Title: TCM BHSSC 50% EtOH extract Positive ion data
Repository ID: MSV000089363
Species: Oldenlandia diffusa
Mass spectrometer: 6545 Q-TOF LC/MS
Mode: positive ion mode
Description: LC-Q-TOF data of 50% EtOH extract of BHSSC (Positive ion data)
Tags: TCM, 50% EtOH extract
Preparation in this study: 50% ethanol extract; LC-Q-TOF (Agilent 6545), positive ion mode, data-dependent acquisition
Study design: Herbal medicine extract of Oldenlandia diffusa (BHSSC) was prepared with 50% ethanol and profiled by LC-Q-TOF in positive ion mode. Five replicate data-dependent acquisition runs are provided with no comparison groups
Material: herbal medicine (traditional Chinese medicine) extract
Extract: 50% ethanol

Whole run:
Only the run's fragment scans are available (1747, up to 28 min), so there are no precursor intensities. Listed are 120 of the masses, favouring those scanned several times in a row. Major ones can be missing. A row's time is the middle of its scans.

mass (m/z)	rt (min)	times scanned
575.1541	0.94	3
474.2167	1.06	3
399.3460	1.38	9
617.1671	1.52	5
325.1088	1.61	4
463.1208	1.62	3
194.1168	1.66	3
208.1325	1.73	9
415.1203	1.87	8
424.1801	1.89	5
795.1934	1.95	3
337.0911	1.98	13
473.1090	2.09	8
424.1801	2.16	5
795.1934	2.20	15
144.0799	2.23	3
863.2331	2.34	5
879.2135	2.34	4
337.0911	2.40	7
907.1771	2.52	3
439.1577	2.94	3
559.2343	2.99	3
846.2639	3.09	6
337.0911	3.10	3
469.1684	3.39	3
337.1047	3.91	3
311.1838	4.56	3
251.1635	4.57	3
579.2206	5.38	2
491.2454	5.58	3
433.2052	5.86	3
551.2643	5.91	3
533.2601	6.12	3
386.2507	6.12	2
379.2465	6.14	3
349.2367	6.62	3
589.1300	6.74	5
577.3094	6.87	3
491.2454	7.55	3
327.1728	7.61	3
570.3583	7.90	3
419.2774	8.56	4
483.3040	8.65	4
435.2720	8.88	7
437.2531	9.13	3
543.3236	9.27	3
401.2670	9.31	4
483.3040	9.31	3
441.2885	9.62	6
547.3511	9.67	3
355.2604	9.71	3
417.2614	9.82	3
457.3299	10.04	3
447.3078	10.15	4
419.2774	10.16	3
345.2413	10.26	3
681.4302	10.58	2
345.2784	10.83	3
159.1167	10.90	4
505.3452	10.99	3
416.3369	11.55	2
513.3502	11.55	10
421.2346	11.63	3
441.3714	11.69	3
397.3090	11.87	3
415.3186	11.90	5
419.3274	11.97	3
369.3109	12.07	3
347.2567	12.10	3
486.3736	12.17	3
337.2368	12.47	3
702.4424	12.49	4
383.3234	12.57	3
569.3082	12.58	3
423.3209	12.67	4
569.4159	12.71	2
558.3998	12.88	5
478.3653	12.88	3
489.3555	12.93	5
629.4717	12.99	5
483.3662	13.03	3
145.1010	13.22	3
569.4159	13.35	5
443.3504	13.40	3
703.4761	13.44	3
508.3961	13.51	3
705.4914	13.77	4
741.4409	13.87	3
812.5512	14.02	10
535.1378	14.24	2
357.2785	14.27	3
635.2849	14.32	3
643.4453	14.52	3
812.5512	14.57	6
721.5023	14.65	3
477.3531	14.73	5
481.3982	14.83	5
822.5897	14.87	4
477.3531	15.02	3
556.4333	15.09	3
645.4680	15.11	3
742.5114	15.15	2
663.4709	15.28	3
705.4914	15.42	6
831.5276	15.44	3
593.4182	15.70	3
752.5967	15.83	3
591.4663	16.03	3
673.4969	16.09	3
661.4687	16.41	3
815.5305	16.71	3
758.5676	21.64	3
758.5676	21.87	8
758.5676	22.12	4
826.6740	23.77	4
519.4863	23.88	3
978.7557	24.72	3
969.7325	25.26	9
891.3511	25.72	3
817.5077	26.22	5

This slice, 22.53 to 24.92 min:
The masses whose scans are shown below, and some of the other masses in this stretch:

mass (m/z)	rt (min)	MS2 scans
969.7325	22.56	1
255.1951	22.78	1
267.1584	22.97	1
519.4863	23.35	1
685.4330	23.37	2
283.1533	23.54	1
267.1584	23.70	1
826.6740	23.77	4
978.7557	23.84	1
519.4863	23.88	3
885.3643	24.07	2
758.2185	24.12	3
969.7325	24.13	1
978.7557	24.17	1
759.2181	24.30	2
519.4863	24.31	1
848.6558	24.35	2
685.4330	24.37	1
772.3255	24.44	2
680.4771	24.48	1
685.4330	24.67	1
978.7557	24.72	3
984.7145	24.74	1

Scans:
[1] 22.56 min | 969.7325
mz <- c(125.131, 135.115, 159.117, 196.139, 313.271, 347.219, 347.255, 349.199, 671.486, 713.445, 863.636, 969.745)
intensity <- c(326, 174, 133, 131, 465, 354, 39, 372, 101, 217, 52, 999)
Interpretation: Low-mass fragments fit 159.117 C12H15+, 125.131 C9H17+.

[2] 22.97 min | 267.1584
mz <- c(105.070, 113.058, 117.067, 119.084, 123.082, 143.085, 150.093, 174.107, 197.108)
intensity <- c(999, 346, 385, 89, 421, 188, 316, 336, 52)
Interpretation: Tentative composition C15H23O4+. Estimated probability 0.82.
Peaks: 105.070 C8H9+ loss of C7H14O4; 113.058 C6H9O2+ loss of C9H14O2; 119.084 C9H11+ loss of C6H12O4; 143.085 C11H11+

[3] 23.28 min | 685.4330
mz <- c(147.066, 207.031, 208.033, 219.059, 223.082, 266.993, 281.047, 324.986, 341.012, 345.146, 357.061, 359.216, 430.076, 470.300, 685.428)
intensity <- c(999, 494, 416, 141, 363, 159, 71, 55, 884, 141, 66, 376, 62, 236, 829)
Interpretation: Tentative composition C42H63NaO4P+. This ion alone may not settle the call.

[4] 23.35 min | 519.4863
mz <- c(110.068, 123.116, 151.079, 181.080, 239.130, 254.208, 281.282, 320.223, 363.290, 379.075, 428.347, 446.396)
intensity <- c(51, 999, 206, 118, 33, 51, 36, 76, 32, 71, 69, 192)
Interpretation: Candidate ion formulas, none certain: C33H63N2O2+ 0.24.

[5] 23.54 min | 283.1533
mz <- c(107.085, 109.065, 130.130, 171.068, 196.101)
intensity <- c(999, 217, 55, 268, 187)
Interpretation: Tentative composition C15H23O5+. Estimated probability 0.57.
Peaks: 107.085 C8H11+ loss of C7H12O5; 109.065 C7H9O+ loss of C8H14O4

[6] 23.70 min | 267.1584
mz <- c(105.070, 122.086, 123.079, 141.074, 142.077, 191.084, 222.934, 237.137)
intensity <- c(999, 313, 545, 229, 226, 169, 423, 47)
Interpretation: Tentative composition C15H23O4+. Estimated probability 0.80.
Peaks: 105.070 C8H9+ loss of C7H14O4; 123.079 C8H11O+ loss of C7H12O3
Possible structures for C15H22O4 [M+H]+ (probability): CCC(C)(C)C(=O)OC1C2CCC3C(C2)C(=O)OC31 0.10; 7-Hydroxytrichodermol, CC1=CC2OC3CC(O)C(C)(C34CO4)C2(C)C(O)C1 0.06; none of these 0.84

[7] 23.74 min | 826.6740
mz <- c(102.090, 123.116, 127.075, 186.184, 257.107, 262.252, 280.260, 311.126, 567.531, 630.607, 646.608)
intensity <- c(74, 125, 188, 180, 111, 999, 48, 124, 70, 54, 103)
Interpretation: Probably HexCer 42:2;O3, C48H91NO9, as [M+H]+. Estimated probability 0.75.
Peaks: 102.090 C5H12NO+; 123.116 C9H15+; 127.075 C7H11O2+; 186.184 C11H24NO+; 262.252 C18H32N+; 280.260 C18H34NO+; 311.126 C19H19O4+; 567.531 C36H71O4+; 646.608 C42H80NO3+ loss of C6H12O6

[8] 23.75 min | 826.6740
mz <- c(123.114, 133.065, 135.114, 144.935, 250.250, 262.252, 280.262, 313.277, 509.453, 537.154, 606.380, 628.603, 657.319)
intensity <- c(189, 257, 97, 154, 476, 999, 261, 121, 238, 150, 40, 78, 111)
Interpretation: Probably HexCer 42:2;O3, C48H91NO9, as [M+H]+. Estimated probability 0.74.
Peaks: 133.065 C9H9O+; 250.250 C17H32N+; 262.252 C18H32N+; 280.262 C18H34NO+; 509.453 C32H61O4+; 628.603 C42H78NO2+ loss of C6H14O7

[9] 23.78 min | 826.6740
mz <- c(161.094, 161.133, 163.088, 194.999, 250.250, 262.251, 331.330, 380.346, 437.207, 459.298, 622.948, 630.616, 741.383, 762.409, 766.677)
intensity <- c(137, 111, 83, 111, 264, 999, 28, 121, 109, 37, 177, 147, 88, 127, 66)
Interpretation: Probably HexCer 42:2;O3, C48H91NO9, as [M+H]+. Estimated probability 0.74.
Peaks: 161.094 C11H13O+; 161.133 C12H17+; 262.251 C18H32N+; 630.616 C42H80NO2+ loss of C6H12O7

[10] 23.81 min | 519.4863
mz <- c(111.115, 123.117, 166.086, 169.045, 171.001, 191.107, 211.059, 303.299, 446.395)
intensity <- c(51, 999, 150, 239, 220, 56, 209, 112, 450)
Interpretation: Low-mass fragments fit 123.117 C9H15+. Candidate ion formulas, none certain: C33H63N2O2+ 0.44.

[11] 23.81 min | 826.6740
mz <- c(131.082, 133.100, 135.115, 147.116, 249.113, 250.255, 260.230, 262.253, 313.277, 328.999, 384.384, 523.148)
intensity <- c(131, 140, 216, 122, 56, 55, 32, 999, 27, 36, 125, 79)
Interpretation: Probably HexCer 42:2;O3, C48H91NO9, as [M+H]+. Estimated probability 0.74.
Peaks: 147.116 C11H15+; 262.253 C18H32N+; 384.384 C24H50NO2+

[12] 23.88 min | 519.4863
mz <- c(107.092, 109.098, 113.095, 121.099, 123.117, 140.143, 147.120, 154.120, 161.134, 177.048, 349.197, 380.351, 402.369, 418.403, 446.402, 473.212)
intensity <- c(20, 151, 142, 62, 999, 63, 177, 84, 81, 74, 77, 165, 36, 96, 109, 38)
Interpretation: Low-mass fragments fit 140.143 C9H18N+, 123.117 C9H15+. Candidate ion formulas, none certain: C33H63N2O2+ 0.33.

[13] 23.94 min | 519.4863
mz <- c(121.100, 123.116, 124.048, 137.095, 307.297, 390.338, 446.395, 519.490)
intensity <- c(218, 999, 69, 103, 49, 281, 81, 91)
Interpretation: Candidate ion formulas, none certain: C33H63N2O2+ 0.73. Assuming C33H63N2O2+: fragment formulas: 446.395 C29H52NO2+, 390.338 C25H44NO2+, 307.297 C21H39O+, 137.095 C9H13O+, 123.116 C9H15+.

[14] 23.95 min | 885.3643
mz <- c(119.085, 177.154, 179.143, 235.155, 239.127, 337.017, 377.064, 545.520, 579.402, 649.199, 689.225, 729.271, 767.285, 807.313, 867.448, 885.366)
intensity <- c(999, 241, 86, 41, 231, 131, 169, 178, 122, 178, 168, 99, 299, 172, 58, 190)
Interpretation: Mass differences fit C6H6 to 807.313. Low-mass fragments fit 119.085 C9H11+.

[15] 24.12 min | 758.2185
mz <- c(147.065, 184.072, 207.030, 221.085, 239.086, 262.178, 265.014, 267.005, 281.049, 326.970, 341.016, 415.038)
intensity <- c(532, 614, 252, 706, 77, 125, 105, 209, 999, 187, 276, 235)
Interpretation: Likely siloxane background ion. Estimated probability 0.95.

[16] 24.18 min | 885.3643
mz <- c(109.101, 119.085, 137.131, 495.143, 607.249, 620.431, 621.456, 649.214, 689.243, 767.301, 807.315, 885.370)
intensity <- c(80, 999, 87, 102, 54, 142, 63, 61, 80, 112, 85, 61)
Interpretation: Tentative composition C53H59O8P2+. Estimated probability 0.69.
Peaks: 109.101 C8H13+; 119.085 C9H11+; 137.131 C10H17+; 767.301 C48H49O5P2+ loss of C5H10O3; 807.315 C47H53O8P2+ loss of C6H6; 885.370 precursor
Possible structures for C53H58O8P2 [M+H]+ (probability): CC(C)(c1ccccc1)c1ccc(OP2(=O)OCC3(CO2)COP(=O)(Oc2ccc(C(C)(C)c4ccccc4)cc2C(C)(C)c2ccccc2)OC3)c(C(C)(C)c2ccccc2)c1 0.29; none of these 0.71

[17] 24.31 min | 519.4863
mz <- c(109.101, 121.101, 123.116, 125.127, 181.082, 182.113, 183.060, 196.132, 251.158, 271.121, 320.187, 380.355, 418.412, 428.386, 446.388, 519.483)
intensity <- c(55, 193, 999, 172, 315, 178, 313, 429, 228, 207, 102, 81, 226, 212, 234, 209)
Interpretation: Low-mass fragments fit 123.116 C9H15+, 109.101 C8H13+.

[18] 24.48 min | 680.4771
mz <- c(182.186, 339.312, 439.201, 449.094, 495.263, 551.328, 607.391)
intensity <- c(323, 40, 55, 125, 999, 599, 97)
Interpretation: [M+NH4]+ of C42H63O4P; best candidate, uncertain: Tris(2,4-di-tert-butylphenyl)phosphate, CC(C)(C)c1ccc(OP(=O)(Oc2ccc(C(C)(C)C)cc2C(C)(C)C)Oc2ccc(C(C)(C)C)cc2C(C)(C)C)c(C(C)(C)C)c1. Estimated probability 0.61. Class: Organic phosphoric acids and derivatives.
Peaks: 439.201 C26H32O4P+; 495.263 C30H40O4P+ loss of C12H27N; 551.328 C34H48O4P+ loss of C8H19N; 607.391 C38H56O4P+ loss of C4H11N
Possible structures for C42H63O4P [M+NH4]+ (probability): Tris(2,4-di-tert-butylphenyl)phosphate, CC(C)(C)c1ccc(OP(=O)(Oc2ccc(C(C)(C)C)cc2C(C)(C)C)Oc2ccc(C(C)(C)C)cc2C(C)(C)C)c(C(C)(C)C)c1 0.61; none of these 0.39

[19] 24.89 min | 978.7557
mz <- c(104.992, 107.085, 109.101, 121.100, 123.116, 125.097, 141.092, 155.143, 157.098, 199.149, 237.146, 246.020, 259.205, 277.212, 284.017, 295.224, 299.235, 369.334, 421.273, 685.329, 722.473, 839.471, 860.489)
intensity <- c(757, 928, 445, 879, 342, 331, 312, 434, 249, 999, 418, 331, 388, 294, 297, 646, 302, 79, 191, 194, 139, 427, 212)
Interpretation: Low-mass fragments fit 155.143 C10H19O+, 141.092 C8H13O2+, 123.116 C9H15+, 109.101 C8H13+, 107.085 C8H11+.

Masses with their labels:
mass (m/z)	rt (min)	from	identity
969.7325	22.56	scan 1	unknown
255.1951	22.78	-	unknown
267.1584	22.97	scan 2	tentatively C15H23O4+
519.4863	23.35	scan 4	unknown
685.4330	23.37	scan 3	tentatively C42H63NaO4P+
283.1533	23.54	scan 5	tentatively C15H23O5+
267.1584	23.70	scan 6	tentatively C15H23O4+
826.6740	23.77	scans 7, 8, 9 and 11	likely HexCer 42:2;O3, C48H91NO9 [M+H]+
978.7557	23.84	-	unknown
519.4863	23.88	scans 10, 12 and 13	unknown
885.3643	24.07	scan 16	tentatively C53H59O8P2+
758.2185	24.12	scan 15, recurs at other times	probably a siloxane background ion (perhaps background, or a peak's tail)
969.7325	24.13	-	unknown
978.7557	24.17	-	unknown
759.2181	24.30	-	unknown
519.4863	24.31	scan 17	unknown
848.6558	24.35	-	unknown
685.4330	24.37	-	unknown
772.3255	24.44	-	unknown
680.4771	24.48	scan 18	tentatively Tris(2,4-di-tert-butylphenyl)phosphate, C42H63O4P [M+NH4]+, usually a lab contaminant
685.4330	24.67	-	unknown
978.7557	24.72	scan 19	unknown
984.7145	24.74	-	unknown